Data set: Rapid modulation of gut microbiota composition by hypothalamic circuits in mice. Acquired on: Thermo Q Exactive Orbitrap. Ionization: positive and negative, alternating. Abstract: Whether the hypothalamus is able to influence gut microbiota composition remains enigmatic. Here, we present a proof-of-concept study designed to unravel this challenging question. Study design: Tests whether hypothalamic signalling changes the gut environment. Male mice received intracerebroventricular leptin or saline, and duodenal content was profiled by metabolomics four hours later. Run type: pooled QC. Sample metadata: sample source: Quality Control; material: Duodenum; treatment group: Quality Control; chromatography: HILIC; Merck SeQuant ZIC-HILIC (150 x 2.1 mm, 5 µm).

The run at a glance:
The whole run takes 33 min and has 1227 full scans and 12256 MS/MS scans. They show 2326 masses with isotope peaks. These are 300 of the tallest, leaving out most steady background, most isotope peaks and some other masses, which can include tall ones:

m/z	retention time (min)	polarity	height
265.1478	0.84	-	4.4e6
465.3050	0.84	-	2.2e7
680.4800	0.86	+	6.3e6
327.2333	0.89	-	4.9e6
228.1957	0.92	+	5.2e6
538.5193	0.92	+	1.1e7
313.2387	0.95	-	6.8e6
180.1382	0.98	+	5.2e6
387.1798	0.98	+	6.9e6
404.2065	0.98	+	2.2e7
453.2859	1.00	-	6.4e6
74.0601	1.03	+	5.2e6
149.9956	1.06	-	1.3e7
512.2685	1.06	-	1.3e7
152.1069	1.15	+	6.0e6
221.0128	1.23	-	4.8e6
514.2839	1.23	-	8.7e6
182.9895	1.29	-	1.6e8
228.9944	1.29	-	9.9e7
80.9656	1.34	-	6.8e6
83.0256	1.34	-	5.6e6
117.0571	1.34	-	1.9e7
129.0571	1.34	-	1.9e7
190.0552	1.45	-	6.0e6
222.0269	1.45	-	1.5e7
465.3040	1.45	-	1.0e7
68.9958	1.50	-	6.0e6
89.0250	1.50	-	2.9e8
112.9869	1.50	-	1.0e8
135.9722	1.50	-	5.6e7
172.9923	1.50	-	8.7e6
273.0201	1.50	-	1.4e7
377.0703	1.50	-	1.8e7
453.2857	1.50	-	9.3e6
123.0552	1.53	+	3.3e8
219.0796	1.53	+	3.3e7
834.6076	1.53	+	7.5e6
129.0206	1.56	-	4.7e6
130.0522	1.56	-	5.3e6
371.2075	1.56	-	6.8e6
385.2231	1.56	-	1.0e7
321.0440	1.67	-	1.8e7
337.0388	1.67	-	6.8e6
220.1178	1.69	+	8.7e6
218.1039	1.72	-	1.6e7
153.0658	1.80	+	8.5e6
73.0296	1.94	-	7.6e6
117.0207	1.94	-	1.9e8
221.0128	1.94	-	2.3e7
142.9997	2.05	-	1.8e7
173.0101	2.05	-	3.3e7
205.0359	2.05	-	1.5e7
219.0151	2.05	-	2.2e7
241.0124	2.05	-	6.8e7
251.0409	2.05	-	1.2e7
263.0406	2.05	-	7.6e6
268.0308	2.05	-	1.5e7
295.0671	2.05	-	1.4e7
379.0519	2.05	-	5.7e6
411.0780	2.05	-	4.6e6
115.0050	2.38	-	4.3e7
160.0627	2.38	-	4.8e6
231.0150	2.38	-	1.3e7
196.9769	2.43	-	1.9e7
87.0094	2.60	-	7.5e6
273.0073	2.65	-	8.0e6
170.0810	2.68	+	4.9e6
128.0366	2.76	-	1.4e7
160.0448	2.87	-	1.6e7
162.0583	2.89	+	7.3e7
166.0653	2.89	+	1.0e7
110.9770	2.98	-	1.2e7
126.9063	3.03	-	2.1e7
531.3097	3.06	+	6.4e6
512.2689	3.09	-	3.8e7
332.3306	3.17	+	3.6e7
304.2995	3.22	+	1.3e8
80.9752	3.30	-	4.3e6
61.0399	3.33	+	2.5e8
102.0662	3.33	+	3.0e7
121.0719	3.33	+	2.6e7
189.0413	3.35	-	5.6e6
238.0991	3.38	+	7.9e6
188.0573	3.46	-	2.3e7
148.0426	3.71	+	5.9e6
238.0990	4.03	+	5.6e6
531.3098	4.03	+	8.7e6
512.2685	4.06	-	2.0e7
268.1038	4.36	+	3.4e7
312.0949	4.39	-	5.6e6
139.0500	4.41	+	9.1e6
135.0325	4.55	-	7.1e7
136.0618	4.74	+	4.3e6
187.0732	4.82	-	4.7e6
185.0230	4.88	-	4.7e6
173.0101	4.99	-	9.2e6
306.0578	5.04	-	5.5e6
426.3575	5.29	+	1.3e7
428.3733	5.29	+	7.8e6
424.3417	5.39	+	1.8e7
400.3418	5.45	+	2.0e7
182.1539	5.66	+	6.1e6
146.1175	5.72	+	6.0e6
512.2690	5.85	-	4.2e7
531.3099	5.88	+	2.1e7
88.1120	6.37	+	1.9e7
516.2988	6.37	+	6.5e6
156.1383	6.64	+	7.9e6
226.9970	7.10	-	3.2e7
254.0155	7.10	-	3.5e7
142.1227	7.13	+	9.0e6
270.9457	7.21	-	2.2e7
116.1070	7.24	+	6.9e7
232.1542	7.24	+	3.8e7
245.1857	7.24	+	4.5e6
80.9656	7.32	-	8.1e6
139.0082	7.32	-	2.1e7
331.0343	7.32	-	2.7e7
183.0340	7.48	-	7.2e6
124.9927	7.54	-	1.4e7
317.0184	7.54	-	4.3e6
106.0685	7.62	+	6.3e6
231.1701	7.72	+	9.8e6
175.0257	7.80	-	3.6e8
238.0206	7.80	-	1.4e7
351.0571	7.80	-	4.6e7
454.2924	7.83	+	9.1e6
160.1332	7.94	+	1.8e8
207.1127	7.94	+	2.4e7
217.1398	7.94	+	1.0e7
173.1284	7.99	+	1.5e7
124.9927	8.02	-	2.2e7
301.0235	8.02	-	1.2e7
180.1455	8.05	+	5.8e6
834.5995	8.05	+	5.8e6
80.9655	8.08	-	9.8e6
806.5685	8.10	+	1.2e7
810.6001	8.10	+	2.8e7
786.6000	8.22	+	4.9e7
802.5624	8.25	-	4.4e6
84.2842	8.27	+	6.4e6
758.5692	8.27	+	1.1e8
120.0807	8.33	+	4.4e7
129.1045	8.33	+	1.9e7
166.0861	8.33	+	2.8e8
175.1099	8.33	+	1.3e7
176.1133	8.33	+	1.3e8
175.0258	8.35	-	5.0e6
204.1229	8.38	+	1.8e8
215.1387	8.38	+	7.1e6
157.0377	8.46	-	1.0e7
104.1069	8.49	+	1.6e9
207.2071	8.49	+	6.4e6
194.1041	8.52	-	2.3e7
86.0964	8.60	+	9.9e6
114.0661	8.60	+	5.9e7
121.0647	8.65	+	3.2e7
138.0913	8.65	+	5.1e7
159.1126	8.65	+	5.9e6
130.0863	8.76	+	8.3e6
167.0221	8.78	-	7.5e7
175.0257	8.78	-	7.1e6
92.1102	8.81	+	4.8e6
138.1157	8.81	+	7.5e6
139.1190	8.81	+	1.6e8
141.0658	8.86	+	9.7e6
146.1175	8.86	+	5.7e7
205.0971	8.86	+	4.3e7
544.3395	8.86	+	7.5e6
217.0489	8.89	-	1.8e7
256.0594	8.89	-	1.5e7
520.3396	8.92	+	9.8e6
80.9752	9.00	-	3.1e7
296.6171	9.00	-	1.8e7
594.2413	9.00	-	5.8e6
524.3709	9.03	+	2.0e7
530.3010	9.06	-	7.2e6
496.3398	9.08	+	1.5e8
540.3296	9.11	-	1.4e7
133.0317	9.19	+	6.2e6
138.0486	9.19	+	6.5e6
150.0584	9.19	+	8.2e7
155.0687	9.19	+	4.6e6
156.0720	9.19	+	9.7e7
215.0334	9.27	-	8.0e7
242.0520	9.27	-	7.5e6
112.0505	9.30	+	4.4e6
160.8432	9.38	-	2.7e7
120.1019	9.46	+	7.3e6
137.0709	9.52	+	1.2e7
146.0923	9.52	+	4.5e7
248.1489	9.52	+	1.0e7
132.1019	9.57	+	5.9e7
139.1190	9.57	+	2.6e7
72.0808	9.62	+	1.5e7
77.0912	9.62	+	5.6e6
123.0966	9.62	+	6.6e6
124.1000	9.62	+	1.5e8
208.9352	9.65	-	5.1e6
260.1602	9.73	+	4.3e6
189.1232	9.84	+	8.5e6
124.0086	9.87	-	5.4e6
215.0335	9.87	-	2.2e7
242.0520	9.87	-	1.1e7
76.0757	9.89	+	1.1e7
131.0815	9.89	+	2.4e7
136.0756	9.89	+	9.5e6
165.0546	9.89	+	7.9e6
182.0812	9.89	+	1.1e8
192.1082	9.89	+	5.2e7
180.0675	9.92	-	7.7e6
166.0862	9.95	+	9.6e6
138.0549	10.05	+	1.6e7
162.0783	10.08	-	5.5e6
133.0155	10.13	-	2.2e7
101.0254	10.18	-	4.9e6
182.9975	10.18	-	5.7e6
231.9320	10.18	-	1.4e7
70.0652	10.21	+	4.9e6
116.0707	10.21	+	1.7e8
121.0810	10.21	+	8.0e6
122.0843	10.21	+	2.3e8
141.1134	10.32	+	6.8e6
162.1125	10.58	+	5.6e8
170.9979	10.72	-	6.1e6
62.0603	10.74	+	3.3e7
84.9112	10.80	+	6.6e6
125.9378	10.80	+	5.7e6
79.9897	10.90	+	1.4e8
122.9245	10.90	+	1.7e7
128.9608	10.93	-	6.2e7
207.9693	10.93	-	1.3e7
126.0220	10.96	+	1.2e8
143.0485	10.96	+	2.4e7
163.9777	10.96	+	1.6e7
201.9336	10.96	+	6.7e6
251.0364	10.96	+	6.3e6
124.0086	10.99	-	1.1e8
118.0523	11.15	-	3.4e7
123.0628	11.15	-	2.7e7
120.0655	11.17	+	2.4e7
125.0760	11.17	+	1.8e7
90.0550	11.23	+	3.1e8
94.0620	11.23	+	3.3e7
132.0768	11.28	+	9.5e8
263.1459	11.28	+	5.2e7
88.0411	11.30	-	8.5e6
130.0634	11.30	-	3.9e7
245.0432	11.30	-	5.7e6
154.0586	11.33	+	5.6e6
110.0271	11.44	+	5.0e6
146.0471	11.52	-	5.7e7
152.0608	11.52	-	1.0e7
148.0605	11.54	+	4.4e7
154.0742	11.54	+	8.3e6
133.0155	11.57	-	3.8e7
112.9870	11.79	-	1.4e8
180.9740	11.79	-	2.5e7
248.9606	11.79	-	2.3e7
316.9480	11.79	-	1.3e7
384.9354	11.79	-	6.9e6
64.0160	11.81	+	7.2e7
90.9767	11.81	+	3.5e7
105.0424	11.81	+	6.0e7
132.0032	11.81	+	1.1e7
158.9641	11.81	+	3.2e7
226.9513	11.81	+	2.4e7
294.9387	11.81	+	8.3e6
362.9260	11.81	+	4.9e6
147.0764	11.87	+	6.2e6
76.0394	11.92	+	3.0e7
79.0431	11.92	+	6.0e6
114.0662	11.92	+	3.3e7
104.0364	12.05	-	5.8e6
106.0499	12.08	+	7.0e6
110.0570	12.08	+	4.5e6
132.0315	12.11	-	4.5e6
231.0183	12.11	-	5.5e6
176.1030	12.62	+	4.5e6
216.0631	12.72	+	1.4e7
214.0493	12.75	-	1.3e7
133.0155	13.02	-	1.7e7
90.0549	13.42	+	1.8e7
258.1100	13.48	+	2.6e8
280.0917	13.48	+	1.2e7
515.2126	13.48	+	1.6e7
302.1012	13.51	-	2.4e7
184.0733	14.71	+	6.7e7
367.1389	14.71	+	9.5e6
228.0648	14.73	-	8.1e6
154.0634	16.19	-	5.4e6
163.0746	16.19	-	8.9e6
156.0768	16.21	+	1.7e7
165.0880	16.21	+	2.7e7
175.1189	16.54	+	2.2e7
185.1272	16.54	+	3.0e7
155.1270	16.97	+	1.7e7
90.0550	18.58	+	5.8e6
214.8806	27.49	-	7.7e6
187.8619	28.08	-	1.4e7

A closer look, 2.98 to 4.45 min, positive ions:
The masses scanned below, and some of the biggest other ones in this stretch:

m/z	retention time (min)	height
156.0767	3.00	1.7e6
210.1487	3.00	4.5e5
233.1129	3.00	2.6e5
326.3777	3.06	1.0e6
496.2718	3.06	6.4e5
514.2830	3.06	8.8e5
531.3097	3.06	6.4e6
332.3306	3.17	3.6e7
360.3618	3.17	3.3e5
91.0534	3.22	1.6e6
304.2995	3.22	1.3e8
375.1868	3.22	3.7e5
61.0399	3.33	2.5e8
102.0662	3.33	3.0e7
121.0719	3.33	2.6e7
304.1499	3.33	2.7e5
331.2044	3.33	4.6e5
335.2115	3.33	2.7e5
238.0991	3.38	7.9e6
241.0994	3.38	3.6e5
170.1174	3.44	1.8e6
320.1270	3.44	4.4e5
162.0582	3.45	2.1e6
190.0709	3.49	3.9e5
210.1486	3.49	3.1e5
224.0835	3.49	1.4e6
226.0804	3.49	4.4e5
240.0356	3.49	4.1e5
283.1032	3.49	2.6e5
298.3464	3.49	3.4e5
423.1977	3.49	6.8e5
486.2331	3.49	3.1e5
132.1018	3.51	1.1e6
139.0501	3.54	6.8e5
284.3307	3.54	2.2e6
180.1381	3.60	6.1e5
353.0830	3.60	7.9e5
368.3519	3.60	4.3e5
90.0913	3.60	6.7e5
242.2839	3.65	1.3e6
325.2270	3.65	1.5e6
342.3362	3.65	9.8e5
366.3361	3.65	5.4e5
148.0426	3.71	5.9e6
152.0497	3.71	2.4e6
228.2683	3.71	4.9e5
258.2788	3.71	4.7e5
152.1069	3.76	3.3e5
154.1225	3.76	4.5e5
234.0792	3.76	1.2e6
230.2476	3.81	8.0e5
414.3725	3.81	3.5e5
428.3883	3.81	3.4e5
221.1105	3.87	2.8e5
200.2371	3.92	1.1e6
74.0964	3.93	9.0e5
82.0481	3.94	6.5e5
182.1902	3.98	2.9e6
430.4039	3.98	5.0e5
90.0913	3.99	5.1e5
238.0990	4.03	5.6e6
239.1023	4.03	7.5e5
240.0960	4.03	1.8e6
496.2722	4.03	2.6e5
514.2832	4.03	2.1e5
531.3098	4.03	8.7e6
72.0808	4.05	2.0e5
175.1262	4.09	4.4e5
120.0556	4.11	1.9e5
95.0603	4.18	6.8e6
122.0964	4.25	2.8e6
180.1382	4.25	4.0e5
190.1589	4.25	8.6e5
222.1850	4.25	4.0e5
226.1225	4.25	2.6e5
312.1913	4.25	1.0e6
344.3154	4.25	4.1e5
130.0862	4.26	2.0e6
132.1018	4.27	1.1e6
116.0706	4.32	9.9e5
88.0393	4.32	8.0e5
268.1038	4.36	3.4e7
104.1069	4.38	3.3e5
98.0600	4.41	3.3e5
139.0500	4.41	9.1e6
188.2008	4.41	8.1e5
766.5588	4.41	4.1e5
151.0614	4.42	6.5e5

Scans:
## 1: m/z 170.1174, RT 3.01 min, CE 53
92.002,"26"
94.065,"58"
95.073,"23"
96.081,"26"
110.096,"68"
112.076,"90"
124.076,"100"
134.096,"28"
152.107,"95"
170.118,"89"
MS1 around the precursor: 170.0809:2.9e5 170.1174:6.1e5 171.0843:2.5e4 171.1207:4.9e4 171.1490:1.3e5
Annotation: Ion formula C9H16NO2+; adduct and structure open. Estimated probability 0.99.
Peak assignments:
- 170.118: precursor
- 152.107: C9H14NO+ (H2O lost)
- 134.096: C9H12N+ (2 H2O lost)
- 124.076: C7H10NO+ (C2H6O lost)
- 112.076: C6H10NO+ (C3H6O lost)
- 110.096: C7H12N+ (C2H4O2 lost)
- 96.081: C6H10N+ (C3H6O2 lost)
- 94.065: C6H8N+ (C3H8O2 lost)

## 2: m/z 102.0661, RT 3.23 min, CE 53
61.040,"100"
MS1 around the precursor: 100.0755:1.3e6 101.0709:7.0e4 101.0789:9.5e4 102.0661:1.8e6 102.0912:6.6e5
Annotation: Ion formula C3H8N3O+; adduct and structure open. Estimated probability 1.00.

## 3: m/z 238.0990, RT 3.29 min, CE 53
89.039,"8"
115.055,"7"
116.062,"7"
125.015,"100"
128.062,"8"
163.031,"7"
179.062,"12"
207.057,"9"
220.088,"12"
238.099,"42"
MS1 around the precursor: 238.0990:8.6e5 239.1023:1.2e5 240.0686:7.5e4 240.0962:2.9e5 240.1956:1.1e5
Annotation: [M+H]+ of Ketamine (C13H16ClNO); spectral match. CNC1(c2ccccc2Cl)CCCCC1=O. Compound class: Benzenoids > Benzene and substituted derivatives.
Peak assignments:
- 238.099: precursor
- 220.088: C13H15ClN+ (H2O lost)
- 207.057: C12H12ClO+ (CH5N lost)
- 179.062: C11H12Cl+ (C2H5NO lost)
- 163.031: C10H8Cl+ (C3H9NO lost)
- 125.015: C7H6Cl+ chlorobenzyl
- 115.055: C9H7+

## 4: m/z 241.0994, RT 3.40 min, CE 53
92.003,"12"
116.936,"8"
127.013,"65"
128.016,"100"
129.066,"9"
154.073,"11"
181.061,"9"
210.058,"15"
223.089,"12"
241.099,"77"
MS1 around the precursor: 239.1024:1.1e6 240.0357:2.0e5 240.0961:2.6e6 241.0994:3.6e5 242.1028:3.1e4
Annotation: Losses from the precursor: H2O to 223.089, CH5N to 210.058.

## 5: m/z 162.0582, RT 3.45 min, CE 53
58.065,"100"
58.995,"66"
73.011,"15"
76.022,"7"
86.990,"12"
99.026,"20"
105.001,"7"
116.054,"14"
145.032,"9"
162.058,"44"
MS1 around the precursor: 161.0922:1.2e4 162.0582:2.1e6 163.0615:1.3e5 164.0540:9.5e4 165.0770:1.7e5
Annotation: C6H12NO2S+; most likely C6H11NO2S as [M+H]+. No structure assigned. Estimated probability 1.00. Likely class: Carboxylic acids and derivatives.
Peak assignments:
- 162.058: precursor
- 145.032: C6H9O2S+ (NH3 lost)
- 116.054: C5H10NS+ (CH2O2 lost)
- 105.001: C3H5O2S+ (C3H7N lost)
- 99.026: C5H7S+ (CH5NO2 lost)
- 86.990: C3H3OS+ (C3H9NO lost)
- 76.022: C2H6NS+ (C4H6O2 lost)
- 73.011: C3H5S+ (C3H7NO2 lost)
- 58.995: C2H3S+
- 58.065: C3H8N+
Possible structures for C6H11NO2S [M+H]+ (probability):
- CC1(C)NC(C(=O)O)CS1 29%
- 2-ethyl-1,3-thiazolidine-4-carboxylic acid, CCC1NC(C(=O)O)CS1 24%
- 6-methylthiomorpholine-3-carboxylic acid, CC1CNC(C(=O)O)CS1 4%
- none of these 43%

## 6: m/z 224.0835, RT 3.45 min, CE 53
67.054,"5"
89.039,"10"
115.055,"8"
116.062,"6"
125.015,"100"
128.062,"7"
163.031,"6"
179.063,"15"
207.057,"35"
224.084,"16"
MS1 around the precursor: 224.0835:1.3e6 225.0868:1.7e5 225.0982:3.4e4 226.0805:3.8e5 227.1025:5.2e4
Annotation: C12H14ClNO, [M+H]+: Norketamine or an isomer (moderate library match). c1cccc(Cl)c1C1(N)CCCCC1=O. Class: Benzene and substituted derivatives.
Peak assignments:
- 224.084: precursor
- 207.057: C12H12ClO+ (NH3 lost)
- 179.063: C11H12Cl+ (CH3NO lost)
- 163.031: C10H8Cl+ (C2H7NO lost)
- 125.015: C7H6Cl+ (C5H9NO lost)
- 115.055: C9H7+
- 67.054: C5H7+

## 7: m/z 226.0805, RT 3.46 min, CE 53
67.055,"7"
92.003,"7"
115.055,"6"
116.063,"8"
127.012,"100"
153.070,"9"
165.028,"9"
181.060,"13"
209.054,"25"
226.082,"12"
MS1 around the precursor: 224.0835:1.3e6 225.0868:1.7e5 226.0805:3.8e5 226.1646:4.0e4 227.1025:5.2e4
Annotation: Ion formula C12H15ClNO+; adduct and structure open. What was isolated is the M+2 isotope of that ion.

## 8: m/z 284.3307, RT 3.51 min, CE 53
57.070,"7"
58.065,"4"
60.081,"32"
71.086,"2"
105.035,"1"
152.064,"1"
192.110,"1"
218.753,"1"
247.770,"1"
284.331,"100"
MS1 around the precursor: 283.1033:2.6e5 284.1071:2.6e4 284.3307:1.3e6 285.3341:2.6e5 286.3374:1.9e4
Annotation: C19H42N+; most likely C19H42N as [M]+. No structure assigned. Estimated probability 0.98. Likely class: Organonitrogen compounds.
Peak assignments:
- 284.331: precursor
- 71.086: C5H11+
- 60.081: C3H10N+
- 58.065: C3H8N+
- 57.070: C4H9+
Possible structures for C19H42N [M]+ (probability):
- cetrimonium, CCCCCCCCCCCCCCCC[N+](C)(C)C 17%
- none of these 83%

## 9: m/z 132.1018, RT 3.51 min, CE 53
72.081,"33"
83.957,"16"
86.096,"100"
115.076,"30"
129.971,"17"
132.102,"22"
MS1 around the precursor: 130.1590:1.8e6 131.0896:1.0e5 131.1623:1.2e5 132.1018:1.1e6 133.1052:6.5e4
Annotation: C6H14NO2+; most likely C6H13NO2 as [M+H]+. No structure assigned. Estimated probability 0.77. Likely class: Carboxylic acids and derivatives.
Peak assignments:
- 132.102: precursor
- 115.076: C6H11O2+ (NH3 lost)
- 86.096: C5H12N+ (CH2O2 lost)
- 72.081: C4H10N+ (C2H4O2 lost)

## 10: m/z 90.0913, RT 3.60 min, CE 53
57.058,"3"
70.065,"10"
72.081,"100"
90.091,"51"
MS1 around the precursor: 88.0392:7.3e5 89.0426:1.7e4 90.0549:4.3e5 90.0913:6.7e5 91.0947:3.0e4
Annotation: Ion formula C4H12NO+; adduct and structure open. Estimated probability 1.00. Likely class: Organonitrogen compounds. May be an in-source fragment.
Peak assignments:
- 90.091: precursor
- 72.081: C4H10N+ (H2O lost)

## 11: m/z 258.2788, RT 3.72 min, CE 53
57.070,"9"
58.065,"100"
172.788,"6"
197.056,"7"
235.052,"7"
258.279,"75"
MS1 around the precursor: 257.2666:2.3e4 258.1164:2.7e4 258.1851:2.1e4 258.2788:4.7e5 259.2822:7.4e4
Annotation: Ion formula C16H36NO+; adduct and structure open. Estimated probability 0.99.
Peak assignments:
- 258.279: precursor
- 58.065: C3H8N+
- 57.070: C4H9+

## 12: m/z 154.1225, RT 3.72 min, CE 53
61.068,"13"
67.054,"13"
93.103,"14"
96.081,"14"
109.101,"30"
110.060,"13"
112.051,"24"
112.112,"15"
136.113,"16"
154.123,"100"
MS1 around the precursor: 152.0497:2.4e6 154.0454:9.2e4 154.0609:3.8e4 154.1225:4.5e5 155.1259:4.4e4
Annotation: Ion formula C9H16NO+; adduct and structure open. Estimated probability 0.99.
Peak assignments:
- 154.123: precursor
- 136.113: C9H14N+ (H2O lost)
- 112.112: C7H14N+ (C2H2O lost)
- 110.060: C6H8NO+ (C3H8 lost)
- 109.101: C8H13+ (CH3NO lost)
- 96.081: C6H10N+ (C3H6O lost)
- 67.054: C5H7+ (C4H9NO lost)
Possible structures for C9H15NO [M+H]+ (probability):
- Pseudopelletierine, CN1C2CCCC1CC(=O)C2 28%
- none of these 72%

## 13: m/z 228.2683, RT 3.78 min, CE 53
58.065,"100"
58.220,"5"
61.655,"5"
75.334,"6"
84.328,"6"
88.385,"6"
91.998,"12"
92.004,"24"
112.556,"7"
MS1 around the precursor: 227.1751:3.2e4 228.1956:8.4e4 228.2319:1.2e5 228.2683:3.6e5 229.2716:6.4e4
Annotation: Ion formula probably C15H34N+. Estimated probability 0.52.
Peak assignments:
- 58.065: C3H8N+

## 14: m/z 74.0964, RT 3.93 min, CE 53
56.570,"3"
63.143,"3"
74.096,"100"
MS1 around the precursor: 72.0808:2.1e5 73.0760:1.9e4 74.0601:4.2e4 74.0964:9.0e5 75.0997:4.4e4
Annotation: Ion formula C4H12N+; adduct and structure open. This scan alone may not settle the call.

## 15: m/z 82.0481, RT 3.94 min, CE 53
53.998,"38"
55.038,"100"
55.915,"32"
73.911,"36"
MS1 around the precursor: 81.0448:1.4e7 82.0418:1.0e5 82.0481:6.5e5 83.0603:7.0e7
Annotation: Ion formula C4H5N2+; adduct and structure open. What was isolated is the M+1 isotope of that ion.

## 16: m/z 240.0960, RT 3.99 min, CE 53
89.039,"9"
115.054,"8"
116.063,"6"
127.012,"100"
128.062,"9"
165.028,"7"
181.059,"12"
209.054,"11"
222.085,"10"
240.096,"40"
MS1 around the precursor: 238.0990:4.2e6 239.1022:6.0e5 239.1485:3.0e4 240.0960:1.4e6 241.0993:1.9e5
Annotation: Ion formula C13H17ClNO+; adduct and structure open. What was isolated is the M+2 isotope of that ion.

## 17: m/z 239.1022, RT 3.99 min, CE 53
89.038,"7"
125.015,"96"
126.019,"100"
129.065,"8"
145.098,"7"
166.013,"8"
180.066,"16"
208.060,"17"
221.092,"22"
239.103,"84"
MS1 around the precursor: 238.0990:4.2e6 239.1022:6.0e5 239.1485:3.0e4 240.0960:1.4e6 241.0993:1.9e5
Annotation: Ion formula C13H17ClNO+; adduct and structure open. What was isolated is the M+1 isotope of that ion.

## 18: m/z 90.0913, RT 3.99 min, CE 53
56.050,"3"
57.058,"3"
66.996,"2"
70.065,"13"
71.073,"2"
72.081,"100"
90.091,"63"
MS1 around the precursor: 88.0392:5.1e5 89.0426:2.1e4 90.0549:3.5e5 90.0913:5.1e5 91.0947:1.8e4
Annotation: Likely Dimethylethanolamine, CN(C)CCO (C4H11NO, [M+H]+). Estimated probability 0.77. Likely class: Organonitrogen compounds.
Peak assignments:
- 90.091: precursor
- 72.081: C4H10N+ (H2O lost)
Possible structures for C4H11NO [M+H]+ (probability):
- Dimethylethanolamine, CN(C)CCO 77%
- none of these 23%

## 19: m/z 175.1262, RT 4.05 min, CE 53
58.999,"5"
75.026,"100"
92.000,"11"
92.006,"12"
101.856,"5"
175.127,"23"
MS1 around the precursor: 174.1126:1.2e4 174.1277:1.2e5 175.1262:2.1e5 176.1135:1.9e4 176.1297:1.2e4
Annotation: C8H19N2S+; most likely C8H18N2S as [M+H]+. No structure assigned. This scan alone may not settle the call. Estimated probability 0.76.
Peak assignments:
- 175.127: precursor
- 75.026: C3H7S+

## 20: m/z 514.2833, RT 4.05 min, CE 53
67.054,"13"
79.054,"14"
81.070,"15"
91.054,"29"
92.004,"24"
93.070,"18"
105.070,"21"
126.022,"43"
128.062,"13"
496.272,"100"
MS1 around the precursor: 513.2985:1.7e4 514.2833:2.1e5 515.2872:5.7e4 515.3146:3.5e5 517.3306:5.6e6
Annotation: Ion formula probably C26H44NO7S+. This scan alone may not settle the call. Estimated probability 0.75.
Peak assignments:
- 496.272: C26H42NO6S+ (H2O lost)
- 128.062: C10H8+•
- 126.022: C2H8NO3S+
- 105.070: C8H9+
- 93.070: C7H9+
- 91.054: C7H7+
- 81.070: C6H9+
- 79.054: C6H7+
- 67.054: C5H7+

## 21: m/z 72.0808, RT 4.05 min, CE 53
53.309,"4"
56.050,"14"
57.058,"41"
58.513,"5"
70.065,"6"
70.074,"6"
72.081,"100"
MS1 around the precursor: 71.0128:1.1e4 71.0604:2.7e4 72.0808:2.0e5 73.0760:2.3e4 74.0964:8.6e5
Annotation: Ion formula C4H10N+; adduct and structure open. Estimated probability 1.00.
Peak assignments:
- 56.050: C3H6N+ (CH4 lost)

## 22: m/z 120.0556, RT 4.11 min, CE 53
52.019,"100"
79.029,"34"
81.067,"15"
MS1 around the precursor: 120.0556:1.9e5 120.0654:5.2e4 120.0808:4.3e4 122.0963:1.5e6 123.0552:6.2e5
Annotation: Ion formula C6H6N3+; adduct and structure open. Estimated probability 0.91.
Peak assignments:
- 79.029: C4H3N2+ (C2H3N lost)
- 52.019: C3H2N+ (C3H4N2 lost)

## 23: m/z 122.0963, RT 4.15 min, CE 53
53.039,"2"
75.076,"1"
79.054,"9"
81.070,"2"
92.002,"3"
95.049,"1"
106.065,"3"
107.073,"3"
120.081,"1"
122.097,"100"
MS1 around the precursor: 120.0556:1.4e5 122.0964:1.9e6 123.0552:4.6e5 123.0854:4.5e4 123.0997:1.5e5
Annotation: C8H12N+; most likely C8H11N as [M+H]+. No structure assigned. Estimated probability 0.97.
Peak assignments:
- 122.097: precursor
- 107.073: C7H9N+•
- 106.065: C7H8N+ (CH4 lost)
- 81.070: C6H9+ (C2H3N lost)
- 79.054: C6H7+ (C2H5N lost)
- 53.039: C4H5+ (C4H7N lost)
Possible structures for C8H11N [M+H]+ (probability):
- 2,4,6-Trimethylpyridine, Cc1cc(C)nc(C)c1 35%
- 3,5-Xylidine, Cc1cc(C)cc(N)c1 4%
- 2,3,6-trimethylpyridine, Cc1ccc(C)c(C)n1 3%
- none of these 58%

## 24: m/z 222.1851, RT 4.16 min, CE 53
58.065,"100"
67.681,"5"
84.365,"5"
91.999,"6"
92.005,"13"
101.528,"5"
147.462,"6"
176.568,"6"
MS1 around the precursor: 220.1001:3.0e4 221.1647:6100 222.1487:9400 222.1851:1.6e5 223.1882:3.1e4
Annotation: Ion formula C14H24NO+; adduct and structure open. Estimated probability 0.93.
Peak assignments:
- 58.065: C3H8N+

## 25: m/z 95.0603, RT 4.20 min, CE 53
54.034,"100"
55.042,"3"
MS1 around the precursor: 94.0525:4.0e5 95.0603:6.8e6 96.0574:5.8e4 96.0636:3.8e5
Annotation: Ion formula C5H7N2+; adduct and structure open. Estimated probability 0.97.
Peak assignments:
- 54.034: C3H4N+ (C2H3N lost)

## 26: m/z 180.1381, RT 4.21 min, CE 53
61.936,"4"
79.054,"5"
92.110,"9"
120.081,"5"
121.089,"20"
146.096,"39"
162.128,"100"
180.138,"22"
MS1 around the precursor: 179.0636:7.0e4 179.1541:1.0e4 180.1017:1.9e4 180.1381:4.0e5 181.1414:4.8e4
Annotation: Ion formula C11H18NO+; adduct and structure open. Estimated probability 1.00.
Peak assignments:
- 180.138: precursor
- 162.128: C11H16N+ (H2O lost)
- 146.096: C10H12N+
- 121.089: C8H11N+•
- 120.081: C8H10N+ (C3H8O lost)
- 79.054: C6H7+

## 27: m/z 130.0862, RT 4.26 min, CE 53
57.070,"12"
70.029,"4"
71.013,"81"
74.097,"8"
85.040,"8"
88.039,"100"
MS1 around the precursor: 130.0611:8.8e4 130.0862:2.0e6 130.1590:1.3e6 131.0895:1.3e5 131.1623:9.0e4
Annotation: C6H12NO2+; most likely C6H11NO2 as [M+H]+. No structure assigned. Estimated probability 0.95.
Peak assignments:
- 88.039: C3H6NO2+ (C3H6 lost)
- 74.097: C4H12N+ (C2O2 lost)
- 71.013: C3H3O2+ (C3H9N lost)
- 57.070: C4H9+ (C2H3NO2 lost)
Possible structures for C6H11NO2 [M+H]+ (probability):
- CC(C)NC(=O)C=CO (in silico) 9%
- 3-propoxyprop-2-enamide, CCCOC=CC(N)=O 3%
- 3-hydroxy-N-propylprop-2-enamide, CCCNC(=O)C=CO 3%
- none of these 85%

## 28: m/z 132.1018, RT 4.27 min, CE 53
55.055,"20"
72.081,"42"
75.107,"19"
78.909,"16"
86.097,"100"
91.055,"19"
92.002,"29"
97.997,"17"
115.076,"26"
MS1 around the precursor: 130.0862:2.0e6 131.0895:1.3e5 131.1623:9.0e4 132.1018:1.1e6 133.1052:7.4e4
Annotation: C6H14NO2+; most likely C6H13NO2 as [M+H]+. No structure assigned. Estimated probability 0.94. Likely class: Carboxylic acids and derivatives.
Peak assignments:
- 115.076: C6H11O2+ (NH3 lost)
- 86.097: C5H12N+ (CH2O2 lost)
- 72.081: C4H10N+ (C2H4O2 lost)
- 55.055: C4H7+ (C2H7NO2 lost)

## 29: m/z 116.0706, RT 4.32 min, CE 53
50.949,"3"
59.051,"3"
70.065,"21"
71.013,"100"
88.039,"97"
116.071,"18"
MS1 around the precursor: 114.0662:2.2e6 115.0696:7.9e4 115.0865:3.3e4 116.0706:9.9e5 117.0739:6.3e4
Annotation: C5H10NO2+; most likely C5H9NO2 as [M+H]+. No structure assigned. Estimated probability 0.97.
Peak assignments:
- 116.071: precursor
- 88.039: C3H6NO2+ (C2H4 lost)
- 71.013: C3H3O2+ (C2H7N lost)
- 70.065: C4H8N+ (CH2O2 lost)

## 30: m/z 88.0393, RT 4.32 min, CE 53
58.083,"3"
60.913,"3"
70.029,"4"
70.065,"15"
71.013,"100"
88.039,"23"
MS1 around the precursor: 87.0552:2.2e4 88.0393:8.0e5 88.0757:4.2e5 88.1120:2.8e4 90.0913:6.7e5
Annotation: Ion formula C3H6NO2+; adduct and structure open. Estimated probability 1.00.
Peak assignments:
- 88.039: precursor
- 71.013: C3H3O2+ (NH3 lost)

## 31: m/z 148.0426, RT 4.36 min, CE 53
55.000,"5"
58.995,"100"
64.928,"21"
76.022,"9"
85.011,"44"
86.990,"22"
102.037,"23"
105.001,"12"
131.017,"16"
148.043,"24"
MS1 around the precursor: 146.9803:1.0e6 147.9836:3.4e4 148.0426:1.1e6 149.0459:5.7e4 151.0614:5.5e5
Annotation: Ion formula C5H10NO2S+; adduct and structure open. Estimated probability 1.00. Likely class: Carboxylic acids and derivatives.
Peak assignments:
- 148.043: precursor
- 131.017: C5H7O2S+ (NH3 lost)
- 105.001: C3H5O2S+ (C2H5N lost)
- 102.037: C4H8NS+ (CH2O2 lost)
- 86.990: C3H3OS+ (C2H7NO lost)
- 85.011: C4H5S+ (CH5NO2 lost)
- 76.022: C2H6NS+ (C3H4O2 lost)
- 58.995: C2H3S+ (C3H7NO2 lost)

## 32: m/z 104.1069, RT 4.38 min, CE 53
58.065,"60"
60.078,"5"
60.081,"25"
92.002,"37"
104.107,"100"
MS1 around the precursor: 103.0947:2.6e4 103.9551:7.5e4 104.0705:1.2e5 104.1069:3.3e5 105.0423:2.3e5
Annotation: Ion formula C5H14NO+; adduct and structure open. Estimated probability 1.00.
Peak assignments:
- 104.107: precursor
- 60.081: C3H10N+ (C2H4O lost)
- 58.065: C3H8N+ (C2H6O lost)

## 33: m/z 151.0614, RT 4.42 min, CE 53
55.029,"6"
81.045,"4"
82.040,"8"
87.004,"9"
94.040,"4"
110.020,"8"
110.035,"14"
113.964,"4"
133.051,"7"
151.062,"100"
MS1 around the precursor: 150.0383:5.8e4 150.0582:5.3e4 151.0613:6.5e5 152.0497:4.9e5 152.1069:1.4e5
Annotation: Ion formula C6H7N4O+; adduct and structure open. Estimated probability 1.00. Likely class: Imidazopyrimidines.
Peak assignments:
- 151.062: precursor
- 133.051: C6H5N4+ (H2O lost)
- 110.035: C4H4N3O+ (C2H3N lost)
- 94.040: C4H4N3+ (C2H3NO lost)
- 82.040: C3H4N3+ (C3H3NO lost)
- 81.045: C4H5N2+ (C2H2N2O lost)
- 55.029: C2H3N2+ (C4H4N2O lost)

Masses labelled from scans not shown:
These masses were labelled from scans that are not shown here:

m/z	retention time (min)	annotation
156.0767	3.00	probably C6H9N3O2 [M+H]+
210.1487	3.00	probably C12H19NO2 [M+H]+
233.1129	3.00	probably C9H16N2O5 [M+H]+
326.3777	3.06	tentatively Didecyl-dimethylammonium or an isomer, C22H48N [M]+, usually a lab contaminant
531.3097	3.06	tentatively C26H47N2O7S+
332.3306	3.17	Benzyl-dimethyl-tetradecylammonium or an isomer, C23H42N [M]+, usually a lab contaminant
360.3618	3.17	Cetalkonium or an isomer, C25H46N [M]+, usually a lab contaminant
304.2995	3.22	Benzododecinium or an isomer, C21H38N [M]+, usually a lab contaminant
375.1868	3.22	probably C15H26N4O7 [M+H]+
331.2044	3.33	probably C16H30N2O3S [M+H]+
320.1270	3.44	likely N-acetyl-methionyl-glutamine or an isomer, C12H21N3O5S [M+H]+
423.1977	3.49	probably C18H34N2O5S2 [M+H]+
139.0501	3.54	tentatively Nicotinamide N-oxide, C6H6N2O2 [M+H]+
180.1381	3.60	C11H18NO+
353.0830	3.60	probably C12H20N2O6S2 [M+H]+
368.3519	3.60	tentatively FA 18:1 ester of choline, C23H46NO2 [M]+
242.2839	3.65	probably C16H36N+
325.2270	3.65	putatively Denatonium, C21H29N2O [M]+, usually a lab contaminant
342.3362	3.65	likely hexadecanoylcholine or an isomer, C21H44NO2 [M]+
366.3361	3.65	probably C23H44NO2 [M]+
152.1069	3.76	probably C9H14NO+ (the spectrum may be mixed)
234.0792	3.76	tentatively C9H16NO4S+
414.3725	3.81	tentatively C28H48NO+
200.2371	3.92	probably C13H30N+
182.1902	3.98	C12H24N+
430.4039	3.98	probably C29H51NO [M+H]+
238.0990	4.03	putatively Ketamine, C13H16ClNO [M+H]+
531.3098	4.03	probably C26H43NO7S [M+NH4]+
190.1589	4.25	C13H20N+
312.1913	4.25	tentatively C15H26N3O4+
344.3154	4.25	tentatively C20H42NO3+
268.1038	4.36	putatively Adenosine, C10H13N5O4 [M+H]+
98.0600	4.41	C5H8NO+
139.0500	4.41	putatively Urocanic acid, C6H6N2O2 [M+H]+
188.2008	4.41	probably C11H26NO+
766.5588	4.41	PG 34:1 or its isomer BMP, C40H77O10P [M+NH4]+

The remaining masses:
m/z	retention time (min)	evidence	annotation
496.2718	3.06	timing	probably [M+H-H2O]+ of the molecule that gives 531.3097 (tentatively C26H43NO7S)
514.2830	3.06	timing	probably [M+H]+ of the molecule that gives 531.3097 (tentatively C26H43NO7S)
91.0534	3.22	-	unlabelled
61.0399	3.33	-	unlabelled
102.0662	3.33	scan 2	C3H8N3O+
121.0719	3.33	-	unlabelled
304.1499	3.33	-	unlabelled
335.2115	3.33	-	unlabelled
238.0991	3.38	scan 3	putatively Ketamine, C13H16ClNO [M+H]+
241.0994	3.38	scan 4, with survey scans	probably an isotope peak of 238.0991
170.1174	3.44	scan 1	C9H16NO2+
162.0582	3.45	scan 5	probably C6H11NO2S [M+H]+
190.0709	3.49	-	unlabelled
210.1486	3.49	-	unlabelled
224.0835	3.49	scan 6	tentatively Norketamine or an isomer, C12H14ClNO [M+H]+
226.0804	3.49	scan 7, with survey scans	probably an isotope peak of 224.0835
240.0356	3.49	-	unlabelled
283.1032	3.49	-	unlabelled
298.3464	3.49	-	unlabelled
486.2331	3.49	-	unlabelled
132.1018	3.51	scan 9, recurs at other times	probably C6H13NO2 [M+H]+ (perhaps background, or a peak's tail)
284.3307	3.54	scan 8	probably C19H42N [M]+
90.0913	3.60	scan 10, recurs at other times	C4H12NO+ (perhaps background, or a peak's tail)
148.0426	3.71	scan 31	C5H10NO2S+
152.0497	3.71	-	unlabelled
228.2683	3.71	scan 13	tentatively C15H34N+
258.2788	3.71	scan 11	C16H36NO+
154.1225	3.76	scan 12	C9H16NO+
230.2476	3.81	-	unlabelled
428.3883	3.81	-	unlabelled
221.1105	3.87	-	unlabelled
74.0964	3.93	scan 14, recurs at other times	probably C4H12N+ (perhaps background, or a peak's tail)
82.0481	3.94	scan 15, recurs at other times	perhaps an isotope peak of C4H5N2+ (perhaps background, or a peak's tail)
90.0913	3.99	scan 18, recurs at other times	likely Dimethylethanolamine, C4H11NO [M+H]+ (perhaps background, or a peak's tail)
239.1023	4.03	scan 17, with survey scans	probably an isotope peak of 238.0990
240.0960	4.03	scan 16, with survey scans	probably an isotope peak of 238.0990
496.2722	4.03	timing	probably [M+H-H2O]+ of the molecule that gives 531.3098 (C26H43NO7S)
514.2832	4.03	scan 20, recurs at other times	tentatively C26H44NO7S+ (perhaps background, or a peak's tail)
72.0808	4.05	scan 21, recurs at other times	C4H10N+ (perhaps background, or a peak's tail)
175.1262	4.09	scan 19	probably C8H18N2S [M+H]+
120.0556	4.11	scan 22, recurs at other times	C6H6N3+ (perhaps background, or a peak's tail)
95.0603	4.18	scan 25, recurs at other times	C5H7N2+ (perhaps background, or a peak's tail)
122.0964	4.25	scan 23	probably C8H11N [M+H]+
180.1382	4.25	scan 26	C11H18NO+
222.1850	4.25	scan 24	C14H24NO+
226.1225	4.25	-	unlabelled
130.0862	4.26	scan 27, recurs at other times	probably C6H11NO2 [M+H]+ (perhaps background, or a peak's tail)
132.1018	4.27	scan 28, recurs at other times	probably C6H13NO2 [M+H]+ (perhaps background, or a peak's tail)
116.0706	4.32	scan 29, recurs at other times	probably C5H9NO2 [M+H]+ (perhaps background, or a peak's tail)
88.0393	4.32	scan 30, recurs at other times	C3H6NO2+ (perhaps background, or a peak's tail)
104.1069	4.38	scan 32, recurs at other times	C5H14NO+ (perhaps background, or a peak's tail)
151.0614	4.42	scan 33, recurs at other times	C6H7N4O+ (perhaps background, or a peak's tail)

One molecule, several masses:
- At 3.06 min, 3 masses probably come from one molecule, C26H43NO7S: 531.3097 [M+NH4]+, 514.2830 [M+H]+ and 496.2718 [M+H-H2O]+.
- At 4.03 min, 2 masses probably come from one molecule, C26H43NO7S: 531.3098 [M+NH4]+ and 496.2722 [M+H-H2O]+.